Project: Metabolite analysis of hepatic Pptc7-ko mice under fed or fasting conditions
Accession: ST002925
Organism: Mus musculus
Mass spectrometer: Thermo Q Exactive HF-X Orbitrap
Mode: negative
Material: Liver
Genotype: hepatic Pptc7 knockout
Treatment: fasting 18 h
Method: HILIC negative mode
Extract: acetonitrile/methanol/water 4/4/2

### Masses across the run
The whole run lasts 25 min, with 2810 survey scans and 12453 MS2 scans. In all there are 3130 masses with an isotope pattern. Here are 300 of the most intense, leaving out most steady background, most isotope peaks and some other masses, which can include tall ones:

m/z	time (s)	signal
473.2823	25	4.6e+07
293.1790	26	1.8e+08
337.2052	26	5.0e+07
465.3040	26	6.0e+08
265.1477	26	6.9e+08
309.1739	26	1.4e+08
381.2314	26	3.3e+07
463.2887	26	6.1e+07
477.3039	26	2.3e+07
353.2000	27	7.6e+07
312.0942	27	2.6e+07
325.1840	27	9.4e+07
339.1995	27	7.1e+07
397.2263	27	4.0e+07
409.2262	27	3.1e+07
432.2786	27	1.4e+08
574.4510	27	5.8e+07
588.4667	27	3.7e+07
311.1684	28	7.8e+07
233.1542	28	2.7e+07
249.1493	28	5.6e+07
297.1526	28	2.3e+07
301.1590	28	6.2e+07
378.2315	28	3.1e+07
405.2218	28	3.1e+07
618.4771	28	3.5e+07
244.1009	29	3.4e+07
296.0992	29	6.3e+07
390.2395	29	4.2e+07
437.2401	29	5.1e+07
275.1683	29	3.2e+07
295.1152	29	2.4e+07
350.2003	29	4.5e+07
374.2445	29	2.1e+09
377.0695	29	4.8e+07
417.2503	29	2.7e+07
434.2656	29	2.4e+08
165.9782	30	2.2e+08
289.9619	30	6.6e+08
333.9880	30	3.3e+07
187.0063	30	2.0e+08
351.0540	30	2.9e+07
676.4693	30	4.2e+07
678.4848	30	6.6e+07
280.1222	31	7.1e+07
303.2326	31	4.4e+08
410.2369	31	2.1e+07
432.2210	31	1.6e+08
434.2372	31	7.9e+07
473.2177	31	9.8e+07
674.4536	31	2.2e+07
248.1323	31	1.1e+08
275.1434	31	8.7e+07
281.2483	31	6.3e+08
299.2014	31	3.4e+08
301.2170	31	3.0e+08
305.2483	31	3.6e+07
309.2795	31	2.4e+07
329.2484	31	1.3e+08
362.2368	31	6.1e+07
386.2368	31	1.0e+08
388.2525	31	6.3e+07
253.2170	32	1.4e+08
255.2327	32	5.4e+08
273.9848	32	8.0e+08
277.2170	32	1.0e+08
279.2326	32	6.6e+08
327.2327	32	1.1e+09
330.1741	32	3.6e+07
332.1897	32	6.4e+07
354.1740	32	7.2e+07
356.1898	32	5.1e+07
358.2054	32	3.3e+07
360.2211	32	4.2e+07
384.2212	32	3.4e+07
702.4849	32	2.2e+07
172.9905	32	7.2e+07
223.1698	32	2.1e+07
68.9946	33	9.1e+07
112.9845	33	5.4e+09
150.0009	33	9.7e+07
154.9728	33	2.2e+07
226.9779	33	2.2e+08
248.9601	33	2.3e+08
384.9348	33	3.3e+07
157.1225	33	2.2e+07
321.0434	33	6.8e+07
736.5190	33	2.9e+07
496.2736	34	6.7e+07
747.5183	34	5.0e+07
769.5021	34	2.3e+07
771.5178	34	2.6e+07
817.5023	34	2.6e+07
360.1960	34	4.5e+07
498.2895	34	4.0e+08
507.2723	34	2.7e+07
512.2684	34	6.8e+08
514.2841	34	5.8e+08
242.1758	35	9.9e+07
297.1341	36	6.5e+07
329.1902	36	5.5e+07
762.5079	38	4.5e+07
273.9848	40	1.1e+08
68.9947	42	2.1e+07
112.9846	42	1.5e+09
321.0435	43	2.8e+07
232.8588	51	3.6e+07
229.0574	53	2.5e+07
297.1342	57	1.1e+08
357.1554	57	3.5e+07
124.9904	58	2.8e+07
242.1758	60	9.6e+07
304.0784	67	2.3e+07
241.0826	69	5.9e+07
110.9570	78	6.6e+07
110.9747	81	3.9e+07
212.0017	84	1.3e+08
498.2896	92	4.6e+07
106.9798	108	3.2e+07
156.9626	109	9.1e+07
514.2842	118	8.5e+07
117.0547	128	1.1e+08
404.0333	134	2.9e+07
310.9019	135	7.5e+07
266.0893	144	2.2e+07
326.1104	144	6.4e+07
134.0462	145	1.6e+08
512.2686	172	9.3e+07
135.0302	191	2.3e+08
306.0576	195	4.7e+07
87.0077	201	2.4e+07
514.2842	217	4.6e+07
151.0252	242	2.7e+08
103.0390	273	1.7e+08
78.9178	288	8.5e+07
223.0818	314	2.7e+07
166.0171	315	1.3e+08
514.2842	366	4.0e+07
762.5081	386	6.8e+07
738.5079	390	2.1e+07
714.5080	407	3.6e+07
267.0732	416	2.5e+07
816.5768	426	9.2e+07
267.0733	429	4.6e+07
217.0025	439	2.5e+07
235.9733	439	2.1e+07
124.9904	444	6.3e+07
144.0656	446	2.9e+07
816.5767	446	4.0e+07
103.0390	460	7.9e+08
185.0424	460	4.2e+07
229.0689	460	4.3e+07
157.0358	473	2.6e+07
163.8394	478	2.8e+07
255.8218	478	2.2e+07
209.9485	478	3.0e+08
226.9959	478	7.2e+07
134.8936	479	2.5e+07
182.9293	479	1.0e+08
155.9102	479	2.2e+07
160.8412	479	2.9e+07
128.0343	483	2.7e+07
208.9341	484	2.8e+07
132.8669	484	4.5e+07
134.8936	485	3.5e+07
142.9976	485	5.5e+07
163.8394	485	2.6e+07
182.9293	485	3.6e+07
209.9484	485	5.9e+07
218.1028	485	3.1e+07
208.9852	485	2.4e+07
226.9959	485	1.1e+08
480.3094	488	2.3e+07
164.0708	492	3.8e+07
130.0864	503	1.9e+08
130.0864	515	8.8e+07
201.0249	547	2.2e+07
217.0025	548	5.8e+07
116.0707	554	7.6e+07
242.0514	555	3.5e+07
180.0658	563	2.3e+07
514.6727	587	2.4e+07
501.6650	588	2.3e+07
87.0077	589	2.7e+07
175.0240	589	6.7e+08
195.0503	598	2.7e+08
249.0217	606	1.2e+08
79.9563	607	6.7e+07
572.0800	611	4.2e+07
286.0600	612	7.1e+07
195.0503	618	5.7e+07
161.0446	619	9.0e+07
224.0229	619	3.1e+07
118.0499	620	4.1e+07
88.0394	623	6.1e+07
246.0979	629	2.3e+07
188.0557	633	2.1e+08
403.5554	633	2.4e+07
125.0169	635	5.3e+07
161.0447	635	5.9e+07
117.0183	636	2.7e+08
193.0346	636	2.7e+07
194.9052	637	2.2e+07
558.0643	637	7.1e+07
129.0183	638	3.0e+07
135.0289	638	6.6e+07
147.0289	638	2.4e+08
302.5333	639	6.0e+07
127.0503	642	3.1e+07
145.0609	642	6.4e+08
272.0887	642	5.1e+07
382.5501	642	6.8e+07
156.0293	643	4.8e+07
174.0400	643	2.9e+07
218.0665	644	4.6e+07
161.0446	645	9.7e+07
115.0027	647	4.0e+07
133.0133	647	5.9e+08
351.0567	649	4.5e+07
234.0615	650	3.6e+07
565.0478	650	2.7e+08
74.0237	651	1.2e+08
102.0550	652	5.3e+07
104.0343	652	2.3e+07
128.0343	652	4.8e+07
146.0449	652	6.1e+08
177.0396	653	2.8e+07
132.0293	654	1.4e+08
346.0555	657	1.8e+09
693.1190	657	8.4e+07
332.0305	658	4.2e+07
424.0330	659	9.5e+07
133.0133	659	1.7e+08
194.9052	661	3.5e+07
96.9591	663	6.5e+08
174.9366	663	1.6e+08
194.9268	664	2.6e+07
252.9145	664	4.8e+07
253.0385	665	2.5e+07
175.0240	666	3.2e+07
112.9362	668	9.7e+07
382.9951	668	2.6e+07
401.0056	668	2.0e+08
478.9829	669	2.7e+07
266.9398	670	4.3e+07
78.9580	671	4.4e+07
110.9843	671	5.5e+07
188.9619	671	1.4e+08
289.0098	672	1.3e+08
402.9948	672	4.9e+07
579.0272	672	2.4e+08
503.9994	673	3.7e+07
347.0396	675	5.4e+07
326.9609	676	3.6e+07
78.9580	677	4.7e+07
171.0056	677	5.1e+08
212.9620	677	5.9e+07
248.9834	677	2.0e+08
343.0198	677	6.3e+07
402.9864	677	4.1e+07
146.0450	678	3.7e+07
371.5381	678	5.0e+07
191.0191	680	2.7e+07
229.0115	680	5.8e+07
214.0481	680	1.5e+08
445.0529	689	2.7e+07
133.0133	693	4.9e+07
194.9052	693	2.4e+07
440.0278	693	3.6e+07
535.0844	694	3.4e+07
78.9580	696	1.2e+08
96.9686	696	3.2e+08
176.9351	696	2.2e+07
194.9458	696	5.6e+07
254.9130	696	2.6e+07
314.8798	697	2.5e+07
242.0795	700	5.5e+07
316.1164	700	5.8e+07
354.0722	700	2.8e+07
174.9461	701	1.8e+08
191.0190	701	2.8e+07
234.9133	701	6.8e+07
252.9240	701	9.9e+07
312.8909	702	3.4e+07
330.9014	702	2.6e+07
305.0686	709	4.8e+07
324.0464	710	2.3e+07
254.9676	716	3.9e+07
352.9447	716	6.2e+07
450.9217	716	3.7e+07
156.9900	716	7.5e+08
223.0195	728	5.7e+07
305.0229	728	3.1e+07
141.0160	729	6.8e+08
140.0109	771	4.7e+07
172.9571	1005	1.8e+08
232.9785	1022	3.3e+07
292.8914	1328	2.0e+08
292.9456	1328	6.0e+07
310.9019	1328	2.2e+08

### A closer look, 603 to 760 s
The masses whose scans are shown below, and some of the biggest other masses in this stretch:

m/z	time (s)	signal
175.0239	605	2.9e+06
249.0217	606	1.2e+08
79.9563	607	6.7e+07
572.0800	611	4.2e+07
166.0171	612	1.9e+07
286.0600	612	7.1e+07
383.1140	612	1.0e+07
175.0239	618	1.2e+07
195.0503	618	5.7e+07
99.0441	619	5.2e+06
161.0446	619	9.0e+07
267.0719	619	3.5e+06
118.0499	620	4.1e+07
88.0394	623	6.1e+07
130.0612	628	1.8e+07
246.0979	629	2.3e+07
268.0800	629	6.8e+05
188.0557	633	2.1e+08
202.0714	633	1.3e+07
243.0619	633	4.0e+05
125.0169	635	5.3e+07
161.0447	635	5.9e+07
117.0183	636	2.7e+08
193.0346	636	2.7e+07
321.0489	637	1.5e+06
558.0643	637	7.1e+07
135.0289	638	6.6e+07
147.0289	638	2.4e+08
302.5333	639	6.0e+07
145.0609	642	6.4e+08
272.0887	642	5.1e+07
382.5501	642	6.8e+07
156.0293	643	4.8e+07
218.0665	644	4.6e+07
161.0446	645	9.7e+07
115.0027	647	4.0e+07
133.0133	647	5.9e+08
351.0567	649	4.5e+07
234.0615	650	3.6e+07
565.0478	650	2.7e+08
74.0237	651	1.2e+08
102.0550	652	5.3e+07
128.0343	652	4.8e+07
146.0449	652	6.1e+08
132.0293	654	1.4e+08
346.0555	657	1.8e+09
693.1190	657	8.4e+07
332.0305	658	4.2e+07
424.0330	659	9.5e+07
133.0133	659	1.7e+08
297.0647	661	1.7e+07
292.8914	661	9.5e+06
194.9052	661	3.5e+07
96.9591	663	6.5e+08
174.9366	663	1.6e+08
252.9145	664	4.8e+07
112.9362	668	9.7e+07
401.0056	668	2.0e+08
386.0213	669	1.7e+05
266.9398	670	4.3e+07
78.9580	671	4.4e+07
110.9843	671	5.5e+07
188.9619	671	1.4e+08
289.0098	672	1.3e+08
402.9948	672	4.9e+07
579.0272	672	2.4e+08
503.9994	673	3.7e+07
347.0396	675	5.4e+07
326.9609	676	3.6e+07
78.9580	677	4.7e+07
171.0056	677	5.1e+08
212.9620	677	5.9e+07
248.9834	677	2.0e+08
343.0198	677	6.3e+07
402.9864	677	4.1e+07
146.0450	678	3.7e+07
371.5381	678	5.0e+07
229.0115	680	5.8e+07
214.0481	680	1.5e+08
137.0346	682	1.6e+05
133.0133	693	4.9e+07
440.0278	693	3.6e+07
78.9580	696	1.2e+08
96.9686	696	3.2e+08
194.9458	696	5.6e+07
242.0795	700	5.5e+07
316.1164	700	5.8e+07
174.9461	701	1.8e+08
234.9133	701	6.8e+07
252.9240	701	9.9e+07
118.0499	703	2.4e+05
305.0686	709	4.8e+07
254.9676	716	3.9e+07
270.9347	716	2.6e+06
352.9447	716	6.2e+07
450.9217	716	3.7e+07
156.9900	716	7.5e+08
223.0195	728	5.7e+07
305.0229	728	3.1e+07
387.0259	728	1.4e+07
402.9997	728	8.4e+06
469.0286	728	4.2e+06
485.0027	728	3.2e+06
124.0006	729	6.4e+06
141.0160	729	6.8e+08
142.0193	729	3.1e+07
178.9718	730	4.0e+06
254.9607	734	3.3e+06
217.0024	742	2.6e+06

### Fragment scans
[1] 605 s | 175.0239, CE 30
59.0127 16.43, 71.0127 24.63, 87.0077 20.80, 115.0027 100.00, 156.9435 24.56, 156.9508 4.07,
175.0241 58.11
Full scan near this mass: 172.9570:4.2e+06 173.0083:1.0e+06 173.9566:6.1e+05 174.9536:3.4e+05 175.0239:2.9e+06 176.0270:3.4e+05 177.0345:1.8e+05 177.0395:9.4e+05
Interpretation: Putatively Ascorbic acid (C6H8O6, [M-H]-): O=C1OC(C(O)CO)C(O)=C1O Alternative with the same formula: OCC(O)c1oc(O)c(O)c1O.
Peak formulas, by exact mass:
59.0127 = C2H3O2-
71.0127 = C3H3O2-
87.0077 = C3H3O3-
115.0027 = C4H3O4-
175.0241 = C6H7O6- precursor

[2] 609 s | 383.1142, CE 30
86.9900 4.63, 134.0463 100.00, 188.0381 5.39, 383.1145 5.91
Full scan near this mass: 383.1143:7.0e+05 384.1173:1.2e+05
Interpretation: Putatively S-adenosylhomocysteine (C14H20N6O5S, [M-H]-): Nc1ncnc2c1ncn2C1OC(CSCCC(N)C(=O)O)C(O)C1O.
Peak formulas, by exact mass:
86.9900 = C3H3OS-
134.0463 = C5H4N5- deprotonated adenine
188.0381 = C7H10NO3S-
383.1145 = C14H19N6O5S- precursor

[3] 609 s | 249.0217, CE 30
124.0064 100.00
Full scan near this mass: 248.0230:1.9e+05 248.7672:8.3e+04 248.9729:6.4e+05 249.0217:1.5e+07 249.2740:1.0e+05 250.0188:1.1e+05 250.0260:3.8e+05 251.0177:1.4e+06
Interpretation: The ion is C4H13N2O6S2-. (p = 0.98). Likely class: Organic sulfonic acids and derivatives. Another ion of the same compound would help confirm this.
Peak formulas, by exact mass:
124.0064 = C2H6NO3S-

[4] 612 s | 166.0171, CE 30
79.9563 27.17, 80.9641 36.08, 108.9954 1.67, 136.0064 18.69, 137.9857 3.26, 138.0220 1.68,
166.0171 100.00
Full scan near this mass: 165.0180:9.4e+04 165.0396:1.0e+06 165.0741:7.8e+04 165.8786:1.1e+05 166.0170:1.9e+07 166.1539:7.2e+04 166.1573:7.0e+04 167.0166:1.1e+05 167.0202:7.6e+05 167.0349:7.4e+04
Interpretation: The ion is C4H8NO4S-. (p = 1.00).
Peak formulas, by exact mass:
80.9641 = HO3S-
108.9954 = C2H5O3S-
136.0064 = C3H6NO3S-
137.9857 = C2H4NO4S-
138.0220 = C3H8NO3S-
166.0171 = C4H8NO4S- precursor

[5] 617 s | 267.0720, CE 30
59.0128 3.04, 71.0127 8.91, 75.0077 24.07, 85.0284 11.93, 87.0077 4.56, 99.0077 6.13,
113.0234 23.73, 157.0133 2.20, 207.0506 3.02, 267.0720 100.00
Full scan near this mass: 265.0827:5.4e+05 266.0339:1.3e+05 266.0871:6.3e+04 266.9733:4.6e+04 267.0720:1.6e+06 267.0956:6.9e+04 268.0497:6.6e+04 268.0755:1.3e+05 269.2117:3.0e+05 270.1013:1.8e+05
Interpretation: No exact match. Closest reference: Glucoheptonic acid, O=C(O)C(O)C(O)C(O)C(O)C(O)CO ([M-H]- 225.0616), shifted by +42.0106 (+C2H2O). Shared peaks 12, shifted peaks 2. So [M-H]- of C9H16O9. Treat the relationship as a lead only.
Peak formulas, by exact mass:
59.0128 = C2H3O2-
71.0127 = C3H3O2-
75.0077 = C2H3O3-
85.0284 = C4H5O2-
87.0077 = C3H3O3-
99.0077 = C4H3O3-
113.0234 = C5H5O3-
207.0506 = C7H11O7-
267.0720 = C9H15O9- precursor

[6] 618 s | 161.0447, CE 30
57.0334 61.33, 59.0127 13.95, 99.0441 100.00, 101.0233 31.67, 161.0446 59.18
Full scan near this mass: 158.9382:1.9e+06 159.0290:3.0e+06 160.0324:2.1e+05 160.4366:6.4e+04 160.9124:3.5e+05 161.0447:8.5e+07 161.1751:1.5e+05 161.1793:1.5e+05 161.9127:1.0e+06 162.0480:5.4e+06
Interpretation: [M-H]-, C6H10O5, C(C(=O)O)C(C)(O)CC(=O)O, Meglutol [level 2].
Peak formulas, by exact mass:
57.0334 = C3H5O-
59.0127 = C2H3O2- acetate or sugar cross-ring ion
99.0441 = C5H7O2-
101.0233 = C4H5O3-
161.0446 = C6H9O5- precursor

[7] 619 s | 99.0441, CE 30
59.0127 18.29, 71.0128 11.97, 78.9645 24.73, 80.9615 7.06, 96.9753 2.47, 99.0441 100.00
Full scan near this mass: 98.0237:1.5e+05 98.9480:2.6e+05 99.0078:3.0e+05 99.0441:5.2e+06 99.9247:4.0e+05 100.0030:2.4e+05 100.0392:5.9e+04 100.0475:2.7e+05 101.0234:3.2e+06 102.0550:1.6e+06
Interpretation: Appears at about the same time as scan 6, which has this ion among its fragments, so it may be a piece formed before the scan. Without that clue: Ion formula probably C5H7O2-.

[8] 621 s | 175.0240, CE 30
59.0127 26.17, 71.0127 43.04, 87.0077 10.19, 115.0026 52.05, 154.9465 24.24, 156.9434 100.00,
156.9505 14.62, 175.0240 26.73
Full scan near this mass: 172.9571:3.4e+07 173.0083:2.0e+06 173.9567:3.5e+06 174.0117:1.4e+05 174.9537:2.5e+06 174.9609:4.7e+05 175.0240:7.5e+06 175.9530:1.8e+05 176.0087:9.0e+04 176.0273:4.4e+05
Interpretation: The ion is C6H7O6-.

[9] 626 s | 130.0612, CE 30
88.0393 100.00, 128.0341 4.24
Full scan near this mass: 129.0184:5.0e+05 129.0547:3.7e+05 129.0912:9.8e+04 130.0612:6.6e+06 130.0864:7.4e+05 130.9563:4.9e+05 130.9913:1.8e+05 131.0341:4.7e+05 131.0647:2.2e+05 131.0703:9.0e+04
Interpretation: Likely formula C4H9N3O2 ([M-H]-, ion C4H8N3O2-). (p = 0.99). Likely class: Carboxylic acids and derivatives.
Peak formulas, by exact mass:
88.0393 = C3H6NO2-
Possible structures for C4H9N3O2 [M-H]- (probability):
2-carbamimidamidopropanoic acid, CC(NC(=N)N)C(=O)O: 0.10
Creatine, CN(CC(=O)O)C(=N)N: 0.08
none of these: 0.82

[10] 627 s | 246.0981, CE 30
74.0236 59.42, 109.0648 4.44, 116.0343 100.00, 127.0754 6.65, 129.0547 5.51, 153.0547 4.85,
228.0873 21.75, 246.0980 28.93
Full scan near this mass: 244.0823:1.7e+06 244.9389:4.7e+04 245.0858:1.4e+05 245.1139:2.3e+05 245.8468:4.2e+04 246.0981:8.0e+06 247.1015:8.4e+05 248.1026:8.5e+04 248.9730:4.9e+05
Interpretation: Likely formula C10H17NO6 ([M-H]-, ion C10H16NO6-). (p = 1.00).
Peak formulas, by exact mass:
74.0236 = C2H4NO2-
109.0648 = C7H9O-
116.0343 = C4H6NO3-
127.0754 = C7H11O2-
129.0547 = C6H9O3-
153.0547 = C8H9O3-
246.0980 = C10H16NO6- precursor
Possible structures for C10H17NO6 [M-H]- (probability):
O=C(O)CCCCC(O)CC(=O)NCC(=O)O (in silico): 0.21
none of these: 0.79

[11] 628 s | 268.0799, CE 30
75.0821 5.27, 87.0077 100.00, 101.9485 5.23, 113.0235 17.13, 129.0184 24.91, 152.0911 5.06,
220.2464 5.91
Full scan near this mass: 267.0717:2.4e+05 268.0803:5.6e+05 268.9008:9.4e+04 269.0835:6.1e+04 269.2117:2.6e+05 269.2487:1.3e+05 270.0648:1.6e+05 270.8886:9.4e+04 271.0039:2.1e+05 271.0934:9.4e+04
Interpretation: Elutes with scan 10, and the two masses fit one molecule, C10H17NO6, as [M-H]- there and [M+Na-2H]- here. That would make the ion C10H15NNaO6-.
Peak formulas, by exact mass:
87.0077 = C3H3O3-
113.0235 = C5H5O3-
129.0184 = C5H5O4-

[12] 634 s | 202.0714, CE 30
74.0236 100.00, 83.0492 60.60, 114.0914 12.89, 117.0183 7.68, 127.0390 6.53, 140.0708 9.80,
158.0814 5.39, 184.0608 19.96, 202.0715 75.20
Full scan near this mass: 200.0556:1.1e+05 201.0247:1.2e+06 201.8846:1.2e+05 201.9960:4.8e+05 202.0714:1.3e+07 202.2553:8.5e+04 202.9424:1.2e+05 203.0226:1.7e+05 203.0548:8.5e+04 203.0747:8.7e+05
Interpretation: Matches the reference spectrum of Adipoylglycine. Formula C8H13NO5, ion [M-H]-, structure O=C(O)CCCCC(=O)NCC(=O)O.
Peak formulas, by exact mass:
74.0236 = C2H4NO2- glycinate
83.0492 = C5H7O-
114.0914 = C6H12NO-
127.0390 = C6H7O3-
140.0708 = C7H10NO2-
158.0814 = C7H12NO3-
184.0608 = C8H10NO4-
202.0715 = C8H12NO5- precursor

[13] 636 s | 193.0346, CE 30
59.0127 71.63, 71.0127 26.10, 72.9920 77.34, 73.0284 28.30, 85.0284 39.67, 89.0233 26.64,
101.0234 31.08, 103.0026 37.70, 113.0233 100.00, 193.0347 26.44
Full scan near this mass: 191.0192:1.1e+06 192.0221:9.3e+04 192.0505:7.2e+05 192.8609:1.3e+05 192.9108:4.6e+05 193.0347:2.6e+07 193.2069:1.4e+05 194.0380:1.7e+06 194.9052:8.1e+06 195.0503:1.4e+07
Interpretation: The ion is C6H9O7-. (p = 1.00).
Peak formulas, by exact mass:
59.0127 = C2H3O2-
71.0127 = C3H3O2-
72.9920 = C2HO3-
73.0284 = C3H5O2-
85.0284 = C4H5O2-
89.0233 = C3H5O3-
101.0234 = C4H5O3-
103.0026 = C3H3O4-
113.0233 = C5H5O3-
193.0347 = C6H9O7- precursor

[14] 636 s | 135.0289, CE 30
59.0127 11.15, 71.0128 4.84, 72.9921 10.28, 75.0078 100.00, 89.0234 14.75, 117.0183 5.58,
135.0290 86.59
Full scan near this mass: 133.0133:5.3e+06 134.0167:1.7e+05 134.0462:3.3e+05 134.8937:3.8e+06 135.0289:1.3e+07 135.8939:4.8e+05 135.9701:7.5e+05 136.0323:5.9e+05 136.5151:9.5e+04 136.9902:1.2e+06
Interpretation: The ion is C4H7O5-. (p = 0.99).
Peak formulas, by exact mass:
59.0127 = C2H3O2-
71.0128 = C3H3O2-
72.9921 = C2HO3-
75.0078 = C2H3O3-
89.0234 = C3H5O3-
117.0183 = C4H5O4-
135.0290 = C4H7O5- precursor

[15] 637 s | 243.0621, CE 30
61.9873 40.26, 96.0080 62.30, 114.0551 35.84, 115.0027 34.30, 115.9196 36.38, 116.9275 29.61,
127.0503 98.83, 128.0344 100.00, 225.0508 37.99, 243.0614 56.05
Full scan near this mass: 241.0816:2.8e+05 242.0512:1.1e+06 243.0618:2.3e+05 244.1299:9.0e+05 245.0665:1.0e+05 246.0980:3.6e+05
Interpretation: The ion is C9H11N2O6-. (p = 0.95).
Peak formulas, by exact mass:
96.0080 = C4H2NO2-
114.0551 = C5H8NO2-
115.0027 = C4H3O4-
127.0503 = C5H7N2O2-
128.0344 = C5H6NO3-
225.0508 = C9H9N2O5-
243.0614 = C9H11N2O6- precursor

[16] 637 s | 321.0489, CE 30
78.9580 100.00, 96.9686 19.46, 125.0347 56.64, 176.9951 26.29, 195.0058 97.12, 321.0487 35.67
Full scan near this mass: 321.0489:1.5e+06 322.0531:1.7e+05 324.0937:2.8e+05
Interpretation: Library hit: Thymidine 5'-monophosphate; C10H15N2O8P; [M-H]-; Cc1cn(C2CC(O)C(COP(=O)(O)O)O2)c(=O)nc1O.
Peak formulas, by exact mass:
78.9580 = O3P- metaphosphate
96.9686 = H2O4P- dihydrogen phosphate
125.0347 = C5H5N2O2-
176.9951 = C5H6O5P-
195.0058 = C5H8O6P-
321.0487 = C10H14N2O8P- precursor

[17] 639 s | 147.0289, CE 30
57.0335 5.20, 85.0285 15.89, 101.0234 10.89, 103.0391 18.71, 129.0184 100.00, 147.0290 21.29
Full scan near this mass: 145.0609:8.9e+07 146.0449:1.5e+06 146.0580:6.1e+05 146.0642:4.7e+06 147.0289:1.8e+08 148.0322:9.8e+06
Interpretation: The ion is C5H7O5-. (p = 0.92). Likely class: Hydroxy acids and derivatives.
Peak formulas, by exact mass:
57.0335 = C3H5O-
85.0285 = C4H5O2-
101.0234 = C4H5O3-
103.0391 = C4H7O3-
129.0184 = C5H5O4-
147.0290 = C5H7O5- precursor

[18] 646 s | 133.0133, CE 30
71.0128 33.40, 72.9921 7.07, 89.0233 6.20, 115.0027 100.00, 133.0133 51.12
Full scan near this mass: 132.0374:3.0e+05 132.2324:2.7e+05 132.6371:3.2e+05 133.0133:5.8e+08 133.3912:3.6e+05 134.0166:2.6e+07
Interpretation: [M-H]- of C4H6O5; probably Malic acid, O=C(O)CC(O)C(=O)O or a near isomer. (p = 0.82).
Peak formulas, by exact mass:
71.0128 = C3H3O2-
72.9921 = C2HO3-
89.0233 = C3H5O3-
115.0027 = C4H3O4-
133.0133 = C4H5O5- precursor
Possible structures for C4H6O5 [M-H]- (probability):
Malic acid, O=C(O)CC(O)C(=O)O: 0.36
2,3-dihydroxy-4-oxobutanoic acid, O=CC(O)C(O)C(=O)O: 0.09
2,4,4-trihydroxybut-3-enoic acid, O=C(O)C(O)C=C(O)O: 0.08
3,4,4-trihydroxybut-2-enoic acid, O=C(O)C=C(O)C(O)O: 0.04
none of these: 0.43

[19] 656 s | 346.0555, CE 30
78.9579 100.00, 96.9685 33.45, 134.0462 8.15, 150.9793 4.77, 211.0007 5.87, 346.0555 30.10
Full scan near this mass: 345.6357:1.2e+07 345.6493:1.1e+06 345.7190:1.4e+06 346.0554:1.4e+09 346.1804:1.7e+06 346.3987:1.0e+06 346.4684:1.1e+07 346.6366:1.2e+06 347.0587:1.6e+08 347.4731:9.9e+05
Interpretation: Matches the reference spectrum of adenosine 5'-monophosphate. Formula C10H14N5O7P, ion [M-H]-, structure Nc1ncnc2c1ncn2C1OC(COP(=O)(O)O)C(O)C1O. Could also be 3'-AMP (Nc1ncnc2c1ncn2C1OC(CO)C(OP(=O)(O)O)C1O).
Peak formulas, by exact mass:
78.9579 = O3P-
96.9685 = H2O4P-
134.0462 = C5H4N5-
150.9793 = C3H4O5P-
346.0555 = C10H13N5O7P- precursor

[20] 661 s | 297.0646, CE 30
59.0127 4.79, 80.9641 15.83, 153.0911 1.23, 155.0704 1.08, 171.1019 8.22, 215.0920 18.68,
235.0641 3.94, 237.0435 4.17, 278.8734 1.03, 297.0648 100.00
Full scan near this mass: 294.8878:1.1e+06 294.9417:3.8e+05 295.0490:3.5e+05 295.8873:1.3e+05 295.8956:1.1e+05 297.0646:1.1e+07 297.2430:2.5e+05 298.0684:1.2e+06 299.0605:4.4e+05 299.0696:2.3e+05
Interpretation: Ranked ion formulas (unconfirmed): C10H17O8S-, score 0.72. The first would be C10H18O8S as [M-H]-. If C10H17O8S-: assigned product ions: 215.0920 C10H15O5-, 171.1019 C9H15O3-, 155.0704 C8H11O3-, 153.0911 C9H13O2-, 80.9641 HO3S-, 59.0127 C2H3O2-.

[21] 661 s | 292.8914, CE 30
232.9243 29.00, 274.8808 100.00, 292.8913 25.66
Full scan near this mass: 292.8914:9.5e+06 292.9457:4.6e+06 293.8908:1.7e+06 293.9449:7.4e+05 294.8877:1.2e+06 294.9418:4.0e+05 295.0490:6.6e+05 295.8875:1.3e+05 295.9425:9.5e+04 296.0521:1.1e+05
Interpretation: Ion formula probably C5H3Cl2O8S-. (p = 0.71).
Peak formulas, by exact mass:
232.9243 = C4H3Cl2O7-
274.8808 = C5HCl2O7S-
292.8913 = C5H3Cl2O8S- precursor

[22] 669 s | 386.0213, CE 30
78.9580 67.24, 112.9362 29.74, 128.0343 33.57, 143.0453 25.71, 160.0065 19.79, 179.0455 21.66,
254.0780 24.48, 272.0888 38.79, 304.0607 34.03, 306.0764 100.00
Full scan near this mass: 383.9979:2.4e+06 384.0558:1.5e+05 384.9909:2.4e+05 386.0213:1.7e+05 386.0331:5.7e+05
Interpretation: No confident match or formula. The spectrum may be mixed.

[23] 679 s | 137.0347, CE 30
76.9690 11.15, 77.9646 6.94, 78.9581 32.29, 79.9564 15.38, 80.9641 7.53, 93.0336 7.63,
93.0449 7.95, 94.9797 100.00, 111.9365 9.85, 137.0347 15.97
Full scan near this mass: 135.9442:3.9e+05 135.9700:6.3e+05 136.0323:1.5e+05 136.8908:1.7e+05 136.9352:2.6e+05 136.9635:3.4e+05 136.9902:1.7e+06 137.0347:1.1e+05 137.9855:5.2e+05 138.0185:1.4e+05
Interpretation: Reads as inorganic or metal-containing ion. (p = 0.80) The spectrum may be mixed.

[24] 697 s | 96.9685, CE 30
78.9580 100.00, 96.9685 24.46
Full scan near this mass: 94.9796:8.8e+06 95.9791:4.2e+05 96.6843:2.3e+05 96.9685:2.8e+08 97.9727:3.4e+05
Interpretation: Reads as inorganic or metal-containing ion. (p = 0.80)

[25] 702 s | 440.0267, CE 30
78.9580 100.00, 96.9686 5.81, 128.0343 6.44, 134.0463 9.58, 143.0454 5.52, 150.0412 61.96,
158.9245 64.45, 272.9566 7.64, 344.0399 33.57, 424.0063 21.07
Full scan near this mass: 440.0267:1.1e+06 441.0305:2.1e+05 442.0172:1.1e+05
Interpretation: Unknown.

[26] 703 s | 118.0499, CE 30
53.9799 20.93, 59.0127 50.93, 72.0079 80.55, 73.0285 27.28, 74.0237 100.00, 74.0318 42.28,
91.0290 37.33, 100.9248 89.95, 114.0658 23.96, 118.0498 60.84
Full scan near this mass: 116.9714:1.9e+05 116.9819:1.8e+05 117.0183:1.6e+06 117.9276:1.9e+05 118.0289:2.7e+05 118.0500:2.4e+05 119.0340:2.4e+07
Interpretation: Likely formula C4H9NO3 ([M-H]-, ion C4H8NO3-). (p = 0.87) The spectrum may be mixed.
Peak formulas, by exact mass:
59.0127 = C2H3O2-
72.0079 = C2H2NO2-
73.0285 = C3H5O2-
74.0237 = C2H4NO2-
118.0498 = C4H8NO3- precursor
Possible structures for C4H9NO3 [M-H]- (probability):
threonine, CC(O)C(N)C(=O)O: 0.23
O-methylserine, COCC(N)C(=O)O: 0.14
.gamma.-Amino-.beta.-hydroxybutyric acid, NCC(O)CC(=O)O: 0.05
none of these: 0.58

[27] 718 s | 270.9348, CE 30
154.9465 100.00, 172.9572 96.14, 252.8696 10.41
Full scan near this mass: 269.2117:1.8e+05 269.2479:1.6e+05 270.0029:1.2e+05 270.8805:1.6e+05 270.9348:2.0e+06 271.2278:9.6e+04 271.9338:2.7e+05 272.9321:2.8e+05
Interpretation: Ranked ion formulas (unconfirmed): C6H5Cl2N2O4S-, score 0.27. Mass differences fit H3PO4 to 172.9572.

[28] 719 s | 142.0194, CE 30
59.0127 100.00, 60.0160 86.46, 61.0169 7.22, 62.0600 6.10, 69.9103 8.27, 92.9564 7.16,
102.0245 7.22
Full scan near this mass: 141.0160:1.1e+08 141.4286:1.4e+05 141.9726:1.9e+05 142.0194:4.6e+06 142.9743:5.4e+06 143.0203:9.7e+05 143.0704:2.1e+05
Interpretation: Not annotated.

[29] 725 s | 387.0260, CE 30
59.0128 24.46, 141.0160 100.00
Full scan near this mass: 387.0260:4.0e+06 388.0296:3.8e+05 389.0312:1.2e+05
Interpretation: Likely salt cluster ion: C10H15O10Na4-. (p = 0.86)

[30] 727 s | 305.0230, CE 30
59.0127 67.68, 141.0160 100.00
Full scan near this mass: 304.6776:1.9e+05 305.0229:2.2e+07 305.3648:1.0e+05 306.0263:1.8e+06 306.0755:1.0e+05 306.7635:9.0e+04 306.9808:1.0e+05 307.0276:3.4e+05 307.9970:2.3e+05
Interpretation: Likely salt cluster ion: C8H12O8Na3-. (p = 0.96)

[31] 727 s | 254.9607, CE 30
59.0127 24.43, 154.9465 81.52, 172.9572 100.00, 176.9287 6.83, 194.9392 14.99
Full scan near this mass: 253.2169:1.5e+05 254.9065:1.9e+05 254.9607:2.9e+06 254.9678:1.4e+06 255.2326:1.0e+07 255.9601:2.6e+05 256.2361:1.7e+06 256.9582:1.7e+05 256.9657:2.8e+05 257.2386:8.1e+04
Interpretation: Reads as inorganic or metal-containing ion. (p = 0.80) The spectrum may be mixed.

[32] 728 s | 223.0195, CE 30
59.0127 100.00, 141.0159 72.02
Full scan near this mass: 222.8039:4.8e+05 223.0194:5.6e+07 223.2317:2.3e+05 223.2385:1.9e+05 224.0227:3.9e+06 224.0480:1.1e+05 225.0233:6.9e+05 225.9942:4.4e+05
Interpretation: Likely salt cluster ion: C6H9O6Na2-. (p = 0.97)

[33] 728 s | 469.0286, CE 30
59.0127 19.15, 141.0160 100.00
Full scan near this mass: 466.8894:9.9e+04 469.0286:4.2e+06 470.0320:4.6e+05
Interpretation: Likely salt cluster ion: C12H18O12Na5-. (p = 0.92)

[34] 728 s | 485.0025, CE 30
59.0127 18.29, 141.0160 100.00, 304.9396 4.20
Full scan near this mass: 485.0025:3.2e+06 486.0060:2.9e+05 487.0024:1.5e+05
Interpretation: Likely salt cluster ion: C12H18O12Na4K-. (p = 0.81)

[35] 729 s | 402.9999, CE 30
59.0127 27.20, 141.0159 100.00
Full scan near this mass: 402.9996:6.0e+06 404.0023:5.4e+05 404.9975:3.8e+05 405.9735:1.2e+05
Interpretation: Likely salt cluster ion: C8H15O12PNa3-. (p = 0.97)

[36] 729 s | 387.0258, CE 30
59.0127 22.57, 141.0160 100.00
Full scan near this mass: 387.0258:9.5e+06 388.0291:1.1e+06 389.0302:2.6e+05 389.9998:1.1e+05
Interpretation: Likely salt cluster ion: C10H15O10Na4-. (p = 0.86)

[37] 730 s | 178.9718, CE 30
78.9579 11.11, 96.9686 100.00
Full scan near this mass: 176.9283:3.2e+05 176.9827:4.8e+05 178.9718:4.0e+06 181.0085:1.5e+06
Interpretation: Reads as inorganic or metal-containing ion. This scan alone may not settle the call. (p = 0.78)

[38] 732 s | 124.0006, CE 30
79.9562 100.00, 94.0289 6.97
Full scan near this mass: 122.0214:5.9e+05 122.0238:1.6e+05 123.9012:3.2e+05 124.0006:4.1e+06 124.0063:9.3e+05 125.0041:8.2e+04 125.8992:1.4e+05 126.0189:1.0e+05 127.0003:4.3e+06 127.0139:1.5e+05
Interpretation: Reads as inorganic or metal-containing ion. (p = 0.80)

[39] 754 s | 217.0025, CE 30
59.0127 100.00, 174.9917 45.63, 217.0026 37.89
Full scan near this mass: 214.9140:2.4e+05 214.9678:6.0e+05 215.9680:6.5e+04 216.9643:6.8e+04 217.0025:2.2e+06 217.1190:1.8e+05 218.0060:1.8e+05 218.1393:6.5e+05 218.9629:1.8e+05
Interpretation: Ranked ion formulas (unconfirmed): C4H11O6P2-, score 0.22. Mass differences fit C2H2O to 174.9917.

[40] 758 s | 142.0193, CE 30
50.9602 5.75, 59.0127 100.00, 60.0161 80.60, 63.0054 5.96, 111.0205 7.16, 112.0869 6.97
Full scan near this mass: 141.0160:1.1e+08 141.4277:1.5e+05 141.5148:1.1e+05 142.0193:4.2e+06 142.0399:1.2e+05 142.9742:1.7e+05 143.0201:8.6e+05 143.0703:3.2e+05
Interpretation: Unassigned.

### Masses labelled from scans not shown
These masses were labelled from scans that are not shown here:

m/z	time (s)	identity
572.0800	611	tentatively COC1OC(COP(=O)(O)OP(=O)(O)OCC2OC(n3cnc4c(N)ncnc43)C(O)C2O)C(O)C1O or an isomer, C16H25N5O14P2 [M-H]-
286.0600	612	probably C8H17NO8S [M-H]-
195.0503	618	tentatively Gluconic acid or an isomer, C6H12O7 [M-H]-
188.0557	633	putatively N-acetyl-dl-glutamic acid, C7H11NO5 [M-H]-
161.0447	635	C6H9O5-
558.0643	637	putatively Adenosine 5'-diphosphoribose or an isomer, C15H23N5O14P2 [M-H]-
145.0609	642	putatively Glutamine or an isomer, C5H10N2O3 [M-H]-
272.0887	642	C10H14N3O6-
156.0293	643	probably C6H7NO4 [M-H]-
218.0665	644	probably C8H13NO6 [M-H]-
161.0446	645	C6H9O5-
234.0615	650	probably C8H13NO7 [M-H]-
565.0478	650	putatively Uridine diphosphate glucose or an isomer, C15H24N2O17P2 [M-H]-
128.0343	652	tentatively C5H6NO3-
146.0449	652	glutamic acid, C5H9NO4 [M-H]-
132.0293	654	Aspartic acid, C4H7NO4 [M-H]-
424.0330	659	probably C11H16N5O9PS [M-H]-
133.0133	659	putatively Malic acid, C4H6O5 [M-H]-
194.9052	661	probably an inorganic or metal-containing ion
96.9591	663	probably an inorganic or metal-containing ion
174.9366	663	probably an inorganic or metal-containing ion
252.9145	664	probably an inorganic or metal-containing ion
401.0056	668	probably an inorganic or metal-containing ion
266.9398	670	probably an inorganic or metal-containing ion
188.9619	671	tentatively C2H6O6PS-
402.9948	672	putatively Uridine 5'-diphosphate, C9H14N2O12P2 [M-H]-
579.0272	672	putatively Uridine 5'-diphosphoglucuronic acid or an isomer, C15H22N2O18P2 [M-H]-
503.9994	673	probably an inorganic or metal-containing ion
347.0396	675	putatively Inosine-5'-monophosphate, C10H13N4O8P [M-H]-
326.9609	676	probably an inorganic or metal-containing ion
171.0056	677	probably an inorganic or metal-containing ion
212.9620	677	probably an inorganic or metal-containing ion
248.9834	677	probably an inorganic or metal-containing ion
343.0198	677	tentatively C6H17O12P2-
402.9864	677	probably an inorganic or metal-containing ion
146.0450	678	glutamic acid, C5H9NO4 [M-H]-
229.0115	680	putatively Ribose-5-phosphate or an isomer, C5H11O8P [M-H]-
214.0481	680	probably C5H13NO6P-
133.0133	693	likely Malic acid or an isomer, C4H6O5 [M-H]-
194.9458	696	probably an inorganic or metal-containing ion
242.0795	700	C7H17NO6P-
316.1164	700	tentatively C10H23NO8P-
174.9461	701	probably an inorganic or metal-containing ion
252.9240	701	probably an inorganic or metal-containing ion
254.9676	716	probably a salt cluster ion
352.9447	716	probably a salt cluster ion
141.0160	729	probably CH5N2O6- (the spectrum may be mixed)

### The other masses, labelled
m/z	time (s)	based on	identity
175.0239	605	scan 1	putatively Ascorbic acid or an isomer, C6H8O6 [M-H]-
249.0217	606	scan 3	probably C4H13N2O6S2-
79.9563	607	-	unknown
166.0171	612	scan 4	C4H8NO4S-
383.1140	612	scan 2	putatively S-adenosylhomocysteine, C14H20N6O5S [M-H]-
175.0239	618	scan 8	probably C6H7O6-
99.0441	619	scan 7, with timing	C5H7O2-, probably an in-source fragment of the molecule that gives 161.0446 (putatively Meglutol)
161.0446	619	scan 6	putatively Meglutol, C6H10O5 [M-H]-
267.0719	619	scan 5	probably C9H16O9 [M-H]-
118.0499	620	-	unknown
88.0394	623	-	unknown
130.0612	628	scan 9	probably C4H9N3O2 [M-H]-
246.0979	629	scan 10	probably C10H17NO6 [M-H]-
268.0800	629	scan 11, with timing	probably [M+Na-2H]- of the molecule that gives 246.0979 (C10H17NO6)
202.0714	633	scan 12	putatively Adipoylglycine, C8H13NO5 [M-H]-
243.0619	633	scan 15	C9H11N2O6-
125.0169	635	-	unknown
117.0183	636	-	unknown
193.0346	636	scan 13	C6H9O7-
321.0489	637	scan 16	putatively Thymidine 5'-monophosphate, C10H15N2O8P [M-H]-
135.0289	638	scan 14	C4H7O5-
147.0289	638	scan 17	C5H7O5-
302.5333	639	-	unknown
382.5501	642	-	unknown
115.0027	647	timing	probably [M-H-H2O]- of the molecule that gives 133.0133 (likely Malic acid or an isomer)
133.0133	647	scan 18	likely Malic acid or an isomer, C4H6O5 [M-H]-
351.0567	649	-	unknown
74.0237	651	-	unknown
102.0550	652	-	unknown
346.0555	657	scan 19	putatively adenosine 5'-monophosphate or an isomer, C10H14N5O7P [M-H]-
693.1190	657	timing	probably [2M-H]- of the molecule that gives 346.0555 (putatively adenosine 5'-monophosphate or an isomer)
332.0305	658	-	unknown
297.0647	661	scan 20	unknown
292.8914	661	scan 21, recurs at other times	tentatively C5H3Cl2O8S- (perhaps background, or a peak's tail)
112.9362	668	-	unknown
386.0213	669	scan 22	unknown
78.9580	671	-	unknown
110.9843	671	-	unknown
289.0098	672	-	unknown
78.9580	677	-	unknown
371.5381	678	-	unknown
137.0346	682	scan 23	probably an inorganic or metal-containing ion
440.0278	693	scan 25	unknown
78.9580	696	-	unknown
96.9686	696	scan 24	probably an inorganic or metal-containing ion
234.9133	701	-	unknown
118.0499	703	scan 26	probably C4H9NO3 [M-H]- (the spectrum may be mixed)
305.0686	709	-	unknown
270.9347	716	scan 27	unknown
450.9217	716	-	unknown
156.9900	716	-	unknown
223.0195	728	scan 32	probably a salt cluster ion
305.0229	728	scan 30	probably a salt cluster ion
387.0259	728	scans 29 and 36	probably a salt cluster ion
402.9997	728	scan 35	probably a salt cluster ion
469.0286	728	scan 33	probably a salt cluster ion
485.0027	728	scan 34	probably a salt cluster ion
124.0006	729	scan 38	probably an inorganic or metal-containing ion
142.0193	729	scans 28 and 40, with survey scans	probably an isotope peak of 141.0160
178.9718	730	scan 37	probably an inorganic or metal-containing ion
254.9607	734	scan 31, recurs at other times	probably an inorganic or metal-containing ion (perhaps background, or a peak's tail)
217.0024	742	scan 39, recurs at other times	unknown (perhaps background, or a peak's tail)

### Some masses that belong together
- At 619 s, 2 masses probably come from one molecule, putatively Meglutol (C6H10O5): 161.0446 [M-H]- and 99.0441 fragment.
- At 629 s, 2 masses probably come from one molecule, C10H17NO6: 246.0979 [M-H]- and 268.0800 [M+Na-2H]-.
- At 647 s, 2 masses probably come from one molecule, likely Malic acid or an isomer (C4H6O5): 133.0133 [M-H]- and 115.0027 [M-H-H2O]-.
- At 657 s, 2 masses probably come from one molecule, putatively adenosine 5'-monophosphate or an isomer (C10H14N5O7P): 346.0555 [M-H]- and 693.1190 [2M-H]-.